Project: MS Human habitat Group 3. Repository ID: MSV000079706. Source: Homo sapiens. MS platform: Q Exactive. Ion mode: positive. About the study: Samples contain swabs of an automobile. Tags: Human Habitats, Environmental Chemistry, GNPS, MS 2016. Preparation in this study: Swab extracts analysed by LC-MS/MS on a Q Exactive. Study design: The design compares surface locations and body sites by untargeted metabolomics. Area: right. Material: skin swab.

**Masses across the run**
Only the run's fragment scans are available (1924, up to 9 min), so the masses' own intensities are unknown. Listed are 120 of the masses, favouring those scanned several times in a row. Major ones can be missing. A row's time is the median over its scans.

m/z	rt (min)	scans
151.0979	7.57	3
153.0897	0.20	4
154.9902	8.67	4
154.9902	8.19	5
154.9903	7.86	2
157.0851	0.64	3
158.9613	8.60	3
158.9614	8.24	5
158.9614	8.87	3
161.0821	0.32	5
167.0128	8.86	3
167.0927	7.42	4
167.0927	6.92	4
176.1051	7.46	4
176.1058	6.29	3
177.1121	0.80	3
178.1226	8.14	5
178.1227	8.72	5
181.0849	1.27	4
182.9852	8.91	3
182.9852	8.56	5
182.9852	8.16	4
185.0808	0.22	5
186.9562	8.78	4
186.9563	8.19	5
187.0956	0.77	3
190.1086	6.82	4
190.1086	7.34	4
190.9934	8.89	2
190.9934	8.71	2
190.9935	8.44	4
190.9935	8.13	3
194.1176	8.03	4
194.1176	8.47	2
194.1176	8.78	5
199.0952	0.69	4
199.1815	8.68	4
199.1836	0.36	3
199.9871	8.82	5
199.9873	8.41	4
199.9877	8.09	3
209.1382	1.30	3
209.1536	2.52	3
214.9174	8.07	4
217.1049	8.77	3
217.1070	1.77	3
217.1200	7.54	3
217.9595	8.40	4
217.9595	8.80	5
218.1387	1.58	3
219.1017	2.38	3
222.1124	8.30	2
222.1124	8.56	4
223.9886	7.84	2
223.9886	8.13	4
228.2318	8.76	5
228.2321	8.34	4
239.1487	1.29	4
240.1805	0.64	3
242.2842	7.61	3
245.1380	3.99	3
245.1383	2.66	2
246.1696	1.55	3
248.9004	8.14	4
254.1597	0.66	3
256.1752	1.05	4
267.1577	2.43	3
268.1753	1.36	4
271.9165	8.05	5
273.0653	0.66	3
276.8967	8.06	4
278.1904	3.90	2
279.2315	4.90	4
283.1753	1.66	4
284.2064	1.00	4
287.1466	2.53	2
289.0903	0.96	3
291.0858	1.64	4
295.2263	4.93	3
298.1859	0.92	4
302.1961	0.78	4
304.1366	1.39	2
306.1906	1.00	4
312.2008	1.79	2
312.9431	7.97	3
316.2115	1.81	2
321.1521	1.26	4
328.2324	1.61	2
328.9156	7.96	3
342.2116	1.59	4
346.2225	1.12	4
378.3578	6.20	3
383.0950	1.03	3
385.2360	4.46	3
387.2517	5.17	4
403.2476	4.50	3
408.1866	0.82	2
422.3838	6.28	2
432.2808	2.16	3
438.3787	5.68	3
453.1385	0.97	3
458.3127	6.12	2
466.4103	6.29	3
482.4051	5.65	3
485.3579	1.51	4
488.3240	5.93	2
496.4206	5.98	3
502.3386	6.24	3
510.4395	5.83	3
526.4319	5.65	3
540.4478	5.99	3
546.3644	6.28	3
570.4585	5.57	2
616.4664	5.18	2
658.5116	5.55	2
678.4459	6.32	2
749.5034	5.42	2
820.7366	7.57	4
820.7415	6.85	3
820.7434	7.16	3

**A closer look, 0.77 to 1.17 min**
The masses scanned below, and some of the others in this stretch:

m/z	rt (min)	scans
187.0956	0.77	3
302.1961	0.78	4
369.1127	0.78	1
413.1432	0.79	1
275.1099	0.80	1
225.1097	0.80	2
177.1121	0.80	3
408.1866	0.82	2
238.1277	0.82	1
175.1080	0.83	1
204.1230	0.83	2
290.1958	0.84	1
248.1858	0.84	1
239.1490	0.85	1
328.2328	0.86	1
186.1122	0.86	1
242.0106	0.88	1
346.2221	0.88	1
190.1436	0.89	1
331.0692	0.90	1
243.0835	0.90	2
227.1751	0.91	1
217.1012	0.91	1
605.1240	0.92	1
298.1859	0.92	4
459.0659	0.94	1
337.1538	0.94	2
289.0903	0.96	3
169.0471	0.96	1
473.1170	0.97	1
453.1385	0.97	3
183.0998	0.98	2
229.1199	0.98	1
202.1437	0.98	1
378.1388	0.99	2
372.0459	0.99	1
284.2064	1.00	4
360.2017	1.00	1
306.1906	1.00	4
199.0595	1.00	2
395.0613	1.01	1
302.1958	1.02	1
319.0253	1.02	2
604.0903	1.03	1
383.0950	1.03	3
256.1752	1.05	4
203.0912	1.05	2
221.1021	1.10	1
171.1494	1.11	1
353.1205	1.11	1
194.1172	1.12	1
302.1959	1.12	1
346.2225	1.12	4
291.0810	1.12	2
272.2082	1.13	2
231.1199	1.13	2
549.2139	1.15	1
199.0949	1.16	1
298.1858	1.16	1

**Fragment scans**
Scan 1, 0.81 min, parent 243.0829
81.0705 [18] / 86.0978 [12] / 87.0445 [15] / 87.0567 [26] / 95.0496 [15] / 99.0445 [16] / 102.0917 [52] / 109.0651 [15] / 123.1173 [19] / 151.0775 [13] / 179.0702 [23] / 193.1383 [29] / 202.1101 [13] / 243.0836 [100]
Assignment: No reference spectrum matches. No confident formula. Small ions: 99.0445 C5H7O2+, 87.0445 C4H7O2+, 81.0705 C6H9+.

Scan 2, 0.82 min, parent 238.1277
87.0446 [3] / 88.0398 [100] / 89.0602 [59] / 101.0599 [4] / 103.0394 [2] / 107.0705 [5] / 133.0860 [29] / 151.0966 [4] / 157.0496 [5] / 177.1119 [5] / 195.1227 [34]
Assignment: Assigned ions: 89.0602 C4H9O2+, 88.0398 C3H6NO2+. [M+H]+ of C9H19NO6, probably 2-[2-[2-(2-hydroxyethoxy)ethoxy]ethoxy]ethyl carbamate, NC(=O)OCCOCCOCCOCCO. Class: Carboxylic acids and derivatives.
Structure candidates for C9H19NO6 [M+H]+, most likely first:
- 2-[2-[2-(2-hydroxyethoxy)ethoxy]ethoxy]ethyl carbamate, NC(=O)OCCOCCOCCOCCO: 73%
- not listed: 27%

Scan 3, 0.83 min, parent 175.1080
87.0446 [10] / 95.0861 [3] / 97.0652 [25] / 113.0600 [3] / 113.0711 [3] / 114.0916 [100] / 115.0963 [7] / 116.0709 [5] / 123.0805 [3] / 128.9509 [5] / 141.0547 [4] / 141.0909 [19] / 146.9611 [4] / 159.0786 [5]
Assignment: Assigned ions: 114.0916 C6H12NO+, 97.0652 C6H9O+, 87.0446 C4H7O2+. Likely formula C7H14N2O3 ([M+H]+, ion C7H15N2O3+).

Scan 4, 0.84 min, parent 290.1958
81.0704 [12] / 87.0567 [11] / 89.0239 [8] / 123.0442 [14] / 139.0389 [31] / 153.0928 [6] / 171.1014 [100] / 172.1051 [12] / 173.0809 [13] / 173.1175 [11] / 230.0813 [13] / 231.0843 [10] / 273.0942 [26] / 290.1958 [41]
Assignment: Best ion formula, uncertain: C14H28NO5+. This scan alone may not settle the call.

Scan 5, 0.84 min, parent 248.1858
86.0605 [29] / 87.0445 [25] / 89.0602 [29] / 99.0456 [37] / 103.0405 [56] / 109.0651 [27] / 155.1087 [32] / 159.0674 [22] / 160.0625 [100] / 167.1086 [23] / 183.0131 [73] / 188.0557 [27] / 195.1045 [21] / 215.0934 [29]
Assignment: Assigned product ions: 109.0651 C7H9O+, 89.0602 C4H9O2+, 87.0445 C4H7O2+. Best ion formula, uncertain: C12H26NO4+. Some main peaks are unassigned, so the spectrum may be mixed.

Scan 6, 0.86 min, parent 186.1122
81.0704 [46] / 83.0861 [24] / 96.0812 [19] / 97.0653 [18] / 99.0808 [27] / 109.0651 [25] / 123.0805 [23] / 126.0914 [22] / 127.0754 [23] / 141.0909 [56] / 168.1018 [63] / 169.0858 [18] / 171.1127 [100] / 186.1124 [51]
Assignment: Assigned ions: 168.1018 C9H14NO2+, 141.0909 C8H13O2+. Ion formula C9H16NO3+; adduct and structure open.

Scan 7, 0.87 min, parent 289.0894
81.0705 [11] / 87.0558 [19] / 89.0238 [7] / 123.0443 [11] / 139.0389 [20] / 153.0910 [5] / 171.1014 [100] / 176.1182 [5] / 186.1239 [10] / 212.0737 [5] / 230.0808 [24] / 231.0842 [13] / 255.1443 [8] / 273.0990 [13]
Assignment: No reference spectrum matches. Tentative formulas, best first: C16H17O3S+, score 0.27. Small ions: 123.0443 C7H7O2+, 89.0238 C3H5O3+, 87.0558 C3H7N2O+, 81.0705 C6H9+.

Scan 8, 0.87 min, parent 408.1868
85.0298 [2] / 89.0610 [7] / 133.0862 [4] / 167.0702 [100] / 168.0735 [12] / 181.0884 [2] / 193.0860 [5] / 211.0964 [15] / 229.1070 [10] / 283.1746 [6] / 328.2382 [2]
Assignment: Fragments: 229.1070 C11H17O5+, 211.0964 C11H15O4+, 167.0702 C9H11O3+. Tentatively COc1cc(CC(O)CO)cc(OC)c1OC1OC(CO)C(O)C(O)C1O or a related isomer (C17H26O10, [M+NH4]+).

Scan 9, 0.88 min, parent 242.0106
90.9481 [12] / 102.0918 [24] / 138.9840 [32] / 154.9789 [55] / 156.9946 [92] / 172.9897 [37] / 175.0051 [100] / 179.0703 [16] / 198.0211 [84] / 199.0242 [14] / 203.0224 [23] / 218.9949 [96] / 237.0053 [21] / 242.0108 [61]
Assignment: Likely iron adduct ion: FeC8H12NO4+.

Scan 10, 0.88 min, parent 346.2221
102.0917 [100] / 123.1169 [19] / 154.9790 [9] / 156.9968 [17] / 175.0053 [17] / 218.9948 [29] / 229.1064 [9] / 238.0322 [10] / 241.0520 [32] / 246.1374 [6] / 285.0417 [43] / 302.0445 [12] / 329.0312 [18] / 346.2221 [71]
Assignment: Best ion formula, uncertain: C17H32NO6+.

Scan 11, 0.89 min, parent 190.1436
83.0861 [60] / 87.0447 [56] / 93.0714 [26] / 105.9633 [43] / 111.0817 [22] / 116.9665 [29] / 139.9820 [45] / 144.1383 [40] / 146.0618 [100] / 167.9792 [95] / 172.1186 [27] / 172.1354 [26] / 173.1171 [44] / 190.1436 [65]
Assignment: Assigned product ions: 173.1171 C9H17O3+, 144.1383 C8H18NO+, 87.0447 C4H7O2+, 83.0861 C6H11+. Ion formula C9H20NO3+; adduct and structure open. Some main peaks are unassigned, so the spectrum may be mixed.

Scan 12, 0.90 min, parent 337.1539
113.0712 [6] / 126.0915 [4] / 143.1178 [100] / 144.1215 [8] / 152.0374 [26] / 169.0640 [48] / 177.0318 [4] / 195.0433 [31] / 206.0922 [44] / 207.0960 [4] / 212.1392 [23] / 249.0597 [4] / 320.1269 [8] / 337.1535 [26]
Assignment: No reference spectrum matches. Tentative formulas, best first: C12H25N4O5S+, score 0.64. Top candidate: [M+H]+ of C12H24N4O5S. Assuming C12H25N4O5S+: fragments: 206.0922 C10H12N3O2+, 169.0640 C4H13N2O3S+, 143.1178 C7H15N2O+.

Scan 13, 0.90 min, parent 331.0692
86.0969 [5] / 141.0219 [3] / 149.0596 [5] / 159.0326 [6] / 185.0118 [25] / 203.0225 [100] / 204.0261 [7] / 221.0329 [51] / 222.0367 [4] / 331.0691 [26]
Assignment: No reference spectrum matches. Tentative formulas, best first: C12H16N2O7P+, score 0.74. Top candidate: [M+H]+ of C12H15N2O7P. Losses from the precursor: C6H10O4 to 185.0118.

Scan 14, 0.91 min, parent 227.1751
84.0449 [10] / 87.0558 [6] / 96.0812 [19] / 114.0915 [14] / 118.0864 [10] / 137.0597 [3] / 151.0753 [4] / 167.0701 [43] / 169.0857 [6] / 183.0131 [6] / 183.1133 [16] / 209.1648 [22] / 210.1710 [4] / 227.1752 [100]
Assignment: Ion formula C12H23N2O2+; adduct and structure open. This scan alone may not settle the call.

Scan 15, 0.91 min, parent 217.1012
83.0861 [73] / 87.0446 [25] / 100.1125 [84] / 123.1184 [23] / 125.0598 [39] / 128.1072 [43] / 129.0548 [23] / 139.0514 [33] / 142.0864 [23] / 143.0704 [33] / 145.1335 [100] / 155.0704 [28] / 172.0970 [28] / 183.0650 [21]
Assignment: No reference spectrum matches. Tentative formulas, best first: C9H17N2O2S+, score 0.10. Small ions: 128.1072 C7H14NO+, 100.1125 C6H14N+, 87.0446 C4H7O2+, 83.0861 C6H11+.

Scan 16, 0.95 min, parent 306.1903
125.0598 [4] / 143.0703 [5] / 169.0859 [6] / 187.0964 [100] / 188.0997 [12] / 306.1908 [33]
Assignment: Best ion formula, uncertain: C12H29NNaO6+. This ion alone may not settle the call.

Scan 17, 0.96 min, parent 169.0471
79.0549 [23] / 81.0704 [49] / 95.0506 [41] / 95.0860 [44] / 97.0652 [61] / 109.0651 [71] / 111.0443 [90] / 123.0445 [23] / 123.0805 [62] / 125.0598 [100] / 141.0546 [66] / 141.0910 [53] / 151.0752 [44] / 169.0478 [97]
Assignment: Best ion formula, uncertain: C6H10NaO4+. The call may need more than this one scan.

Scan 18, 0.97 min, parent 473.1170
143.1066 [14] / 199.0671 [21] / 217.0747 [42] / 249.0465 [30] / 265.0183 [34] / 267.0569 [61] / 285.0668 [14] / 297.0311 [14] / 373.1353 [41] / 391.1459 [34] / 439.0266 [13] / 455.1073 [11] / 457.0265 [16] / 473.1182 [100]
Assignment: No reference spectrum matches. Tentative formulas, best first: C14H27N4O10P2+, score 0.14. Losses from the precursor: H2O to 455.1073.

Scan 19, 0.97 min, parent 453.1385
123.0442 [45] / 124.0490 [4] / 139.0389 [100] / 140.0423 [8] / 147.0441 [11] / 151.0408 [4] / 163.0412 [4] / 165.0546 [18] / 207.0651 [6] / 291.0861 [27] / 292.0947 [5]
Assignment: Fragment formulas: 291.0861 C15H15O6+, 165.0546 C9H9O3+, 139.0389 C7H7O3+, 123.0442 C7H7O2+. Tentatively Catechin 7-O-glucopyranoside, OCC1OC(Oc2cc(O)c3c(c2)OC(c2ccc(O)c(O)c2)C(O)C3)C(O)C(O)C1O or a related isomer (C21H24O11, [M+H]+). Class: Flavonoids.

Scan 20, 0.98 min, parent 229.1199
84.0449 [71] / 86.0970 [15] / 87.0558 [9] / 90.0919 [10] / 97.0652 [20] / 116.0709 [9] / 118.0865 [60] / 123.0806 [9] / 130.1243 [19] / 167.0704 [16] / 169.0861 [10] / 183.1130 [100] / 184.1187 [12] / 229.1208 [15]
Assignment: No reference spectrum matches. No confident formula. Small ions: 118.0865 C5H12NO2+, 97.0652 C6H9O+, 90.0919 C4H12NO+, 86.0970 C5H12N+, 84.0449 C4H6NO+. Commonly read as 86.0970 (leucine or isoleucine immonium), 84.0449 (glutamate or glutamine fragment), though other structures fit.

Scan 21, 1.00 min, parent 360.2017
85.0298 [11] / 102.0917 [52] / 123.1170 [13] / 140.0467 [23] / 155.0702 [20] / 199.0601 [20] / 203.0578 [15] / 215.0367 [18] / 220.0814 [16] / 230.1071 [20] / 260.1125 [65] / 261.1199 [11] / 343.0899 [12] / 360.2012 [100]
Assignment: Best ion formula, uncertain: C17H30NO7+. This scan alone may not settle the call.

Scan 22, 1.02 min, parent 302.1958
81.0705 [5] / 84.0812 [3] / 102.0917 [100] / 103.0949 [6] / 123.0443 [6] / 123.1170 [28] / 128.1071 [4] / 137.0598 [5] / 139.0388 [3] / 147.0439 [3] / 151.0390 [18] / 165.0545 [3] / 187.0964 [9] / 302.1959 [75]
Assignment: Assigned ions: 187.0964 C9H15O4+, 151.0390 C8H7O3+, 137.0598 C8H9O2+, 123.1170 C9H15+, 123.0443 C7H7O2+, 102.0917 C5H12NO+. [M+H]+ of C15H27NO5, probably CC1(C)CC(OC(=O)CCC(=O)O)CC(C)(C)N1CCO.
Structure candidates for C15H27NO5 [M+H]+, most likely first:
- CC1(C)CC(OC(=O)CCC(=O)O)CC(C)(C)N1CCO: 71%
- not listed: 29%

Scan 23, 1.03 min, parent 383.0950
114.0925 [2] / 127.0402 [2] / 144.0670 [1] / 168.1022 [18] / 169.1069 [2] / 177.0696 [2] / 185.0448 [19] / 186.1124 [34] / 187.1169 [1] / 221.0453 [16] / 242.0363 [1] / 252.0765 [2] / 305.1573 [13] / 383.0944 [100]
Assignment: Assigned ions: 221.0453 C11H9O5+, 185.0448 C8H9O5+, 177.0696 C14H9+, 127.0402 C6H7O3+. Likely formula C15H20O10 ([M+Na]+, ion C15H20NaO10+).

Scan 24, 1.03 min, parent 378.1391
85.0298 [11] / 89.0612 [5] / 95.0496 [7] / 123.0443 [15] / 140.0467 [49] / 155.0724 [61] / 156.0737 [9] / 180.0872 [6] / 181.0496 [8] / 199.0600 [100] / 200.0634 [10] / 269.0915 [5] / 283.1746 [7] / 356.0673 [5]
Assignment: Appears at about the same time as scan 23, and the two masses fit one molecule, C15H20O10, as [M+Na]+ there and [M+NH4]+ here. That would make the ion C15H24NO10+.

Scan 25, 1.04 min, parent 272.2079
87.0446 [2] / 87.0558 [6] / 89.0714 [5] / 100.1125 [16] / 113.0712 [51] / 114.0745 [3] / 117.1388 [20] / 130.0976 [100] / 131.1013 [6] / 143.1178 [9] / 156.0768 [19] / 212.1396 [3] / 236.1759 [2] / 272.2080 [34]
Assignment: Fragments: 156.0768 C6H10N3O2+, 143.1178 C7H15N2O+, 130.0976 C5H12N3O+, 117.1388 C6H17N2+, 113.0712 C5H9N2O+, 100.1125 C6H14N+. Best ion formula, uncertain: C12H26N5O2+.

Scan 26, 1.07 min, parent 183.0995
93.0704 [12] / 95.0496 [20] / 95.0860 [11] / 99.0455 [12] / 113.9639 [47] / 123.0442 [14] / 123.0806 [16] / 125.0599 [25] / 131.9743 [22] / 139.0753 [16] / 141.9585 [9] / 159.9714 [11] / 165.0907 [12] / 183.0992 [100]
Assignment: Ion formula C6H11N6O+; adduct and structure open. Possibly formed in the source.

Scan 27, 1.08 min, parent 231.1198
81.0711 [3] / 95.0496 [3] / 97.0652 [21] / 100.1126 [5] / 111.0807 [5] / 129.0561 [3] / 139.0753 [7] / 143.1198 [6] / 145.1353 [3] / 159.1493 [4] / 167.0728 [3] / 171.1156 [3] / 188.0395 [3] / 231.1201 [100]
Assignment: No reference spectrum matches. No confident formula.

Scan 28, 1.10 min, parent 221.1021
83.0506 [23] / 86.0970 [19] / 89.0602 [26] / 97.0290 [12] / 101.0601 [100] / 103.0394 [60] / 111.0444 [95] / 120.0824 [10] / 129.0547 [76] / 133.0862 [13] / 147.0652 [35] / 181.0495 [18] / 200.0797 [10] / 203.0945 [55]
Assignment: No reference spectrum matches. No confident formula. Losses from the precursor: C5H8O4 to 89.0602. Small ions: 103.0394 C4H7O3+, 101.0601 C5H9O2+, 89.0602 C4H9O2+, 86.0970 C5H12N+. Commonly read as 89.0602 (polyethylene glycol unit), 86.0970 (leucine or isoleucine immonium), though other structures fit.

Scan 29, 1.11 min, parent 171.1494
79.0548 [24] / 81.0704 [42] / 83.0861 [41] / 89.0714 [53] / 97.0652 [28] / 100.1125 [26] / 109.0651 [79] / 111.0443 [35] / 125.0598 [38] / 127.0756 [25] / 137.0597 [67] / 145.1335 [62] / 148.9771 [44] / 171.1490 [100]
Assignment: Best ion formula, uncertain: C9H19N2O+. The call may need more than this one scan.

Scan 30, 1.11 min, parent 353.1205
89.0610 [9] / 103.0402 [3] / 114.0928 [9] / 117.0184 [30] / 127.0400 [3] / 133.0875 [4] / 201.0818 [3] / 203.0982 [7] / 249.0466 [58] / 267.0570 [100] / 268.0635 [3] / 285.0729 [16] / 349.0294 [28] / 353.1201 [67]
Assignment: Ion formula C15H22NaO8+; adduct and structure open. This ion alone may not settle the call. Some main peaks are unassigned, so the spectrum may be mixed.

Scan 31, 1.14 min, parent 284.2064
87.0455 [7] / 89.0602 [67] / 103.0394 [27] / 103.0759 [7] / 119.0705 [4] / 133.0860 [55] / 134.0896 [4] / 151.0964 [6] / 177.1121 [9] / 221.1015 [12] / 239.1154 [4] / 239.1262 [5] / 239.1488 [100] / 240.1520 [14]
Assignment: Fragment formulas: 239.1488 C10H23O6+, 89.0602 C4H9O2+. Likely formula C12H26O6 ([M+NH4]+, ion C12H30NO6+).

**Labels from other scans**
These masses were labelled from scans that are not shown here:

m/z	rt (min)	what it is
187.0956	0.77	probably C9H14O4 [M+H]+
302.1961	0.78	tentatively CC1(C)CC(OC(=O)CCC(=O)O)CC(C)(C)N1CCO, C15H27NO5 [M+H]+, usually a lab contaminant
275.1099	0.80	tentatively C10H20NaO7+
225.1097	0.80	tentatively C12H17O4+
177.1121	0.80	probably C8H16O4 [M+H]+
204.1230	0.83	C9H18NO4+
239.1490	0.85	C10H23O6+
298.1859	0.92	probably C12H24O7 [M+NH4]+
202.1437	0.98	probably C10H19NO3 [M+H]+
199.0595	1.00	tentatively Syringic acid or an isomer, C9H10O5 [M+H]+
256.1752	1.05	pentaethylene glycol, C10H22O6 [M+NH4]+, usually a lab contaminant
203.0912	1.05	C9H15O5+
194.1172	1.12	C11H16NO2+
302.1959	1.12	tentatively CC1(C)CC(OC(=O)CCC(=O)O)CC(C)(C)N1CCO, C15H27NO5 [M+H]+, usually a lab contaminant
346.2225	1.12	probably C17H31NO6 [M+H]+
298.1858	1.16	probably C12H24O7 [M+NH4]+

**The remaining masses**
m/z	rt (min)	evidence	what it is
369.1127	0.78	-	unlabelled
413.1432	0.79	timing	probably [M+Na]+ of the molecule that gives 408.1866 (tentatively COc1cc(CC(O)CO)cc(OC)c1OC1OC(CO)C(O)C(O)C1O or an isomer)
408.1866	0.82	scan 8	tentatively COc1cc(CC(O)CO)cc(OC)c1OC1OC(CO)C(O)C(O)C1O or an isomer, C17H26O10 [M+NH4]+
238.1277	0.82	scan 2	likely 2-[2-[2-(2-hydroxyethoxy)ethoxy]ethoxy]ethyl carbamate, C9H19NO6 [M+H]+, usually a lab contaminant
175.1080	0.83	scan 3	probably C7H14N2O3 [M+H]+
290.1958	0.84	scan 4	tentatively C14H28NO5+
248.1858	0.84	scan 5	tentatively C12H26NO4+ (the spectrum may be mixed)
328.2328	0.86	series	probably a PEG-type polymer or detergent, one of a series 44.026 Da apart in neutral mass
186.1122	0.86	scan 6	C9H16NO3+
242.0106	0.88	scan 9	probably an iron adduct ion
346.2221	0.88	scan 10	tentatively C17H32NO6+
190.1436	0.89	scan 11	probably C9H20NO3+ (the spectrum may be mixed)
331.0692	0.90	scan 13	unlabelled
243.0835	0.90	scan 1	unlabelled
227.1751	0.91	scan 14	probably C12H23N2O2+
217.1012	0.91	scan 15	unlabelled
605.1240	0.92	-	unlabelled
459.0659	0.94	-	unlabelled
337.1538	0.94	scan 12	unlabelled
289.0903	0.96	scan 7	unlabelled
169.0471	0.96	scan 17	tentatively C6H10NaO4+
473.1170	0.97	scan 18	unlabelled
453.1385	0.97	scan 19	tentatively Catechin 7-O-glucopyranoside or an isomer, C21H24O11 [M+H]+
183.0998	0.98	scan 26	probably C6H11N6O+
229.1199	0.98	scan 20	unlabelled
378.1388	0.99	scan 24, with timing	probably [M+NH4]+ of the molecule that gives 383.0950 (C15H20O10)
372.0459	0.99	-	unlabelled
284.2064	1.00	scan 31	probably C12H26O6 [M+NH4]+, in a PEG-type series, so probably a contaminant
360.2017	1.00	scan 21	tentatively C17H30NO7+
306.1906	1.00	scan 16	tentatively C12H29NNaO6+
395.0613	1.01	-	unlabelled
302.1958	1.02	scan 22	likely CC1(C)CC(OC(=O)CCC(=O)O)CC(C)(C)N1CCO, C15H27NO5 [M+H]+, usually a lab contaminant
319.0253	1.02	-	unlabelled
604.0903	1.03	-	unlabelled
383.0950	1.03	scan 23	probably C15H20O10 [M+Na]+
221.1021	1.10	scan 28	unlabelled
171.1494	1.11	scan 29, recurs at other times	tentatively C9H19N2O+ (perhaps background, or a peak's tail)
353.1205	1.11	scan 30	probably C15H22NaO8+ (the spectrum may be mixed)
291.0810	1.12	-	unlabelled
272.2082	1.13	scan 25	tentatively C12H26N5O2+
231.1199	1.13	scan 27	unlabelled
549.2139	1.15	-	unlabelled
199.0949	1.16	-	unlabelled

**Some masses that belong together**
- At 0.82 min, 2 masses probably come from one molecule, tentatively COc1cc(CC(O)CO)cc(OC)c1OC1OC(CO)C(O)C(O)C1O or an isomer (C17H26O10): 408.1866 [M+NH4]+ and 413.1432 [M+Na]+.
- At 1.03 min, 2 masses probably come from one molecule, C15H20O10: 383.0950 [M+Na]+ and 378.1388 [M+NH4]+.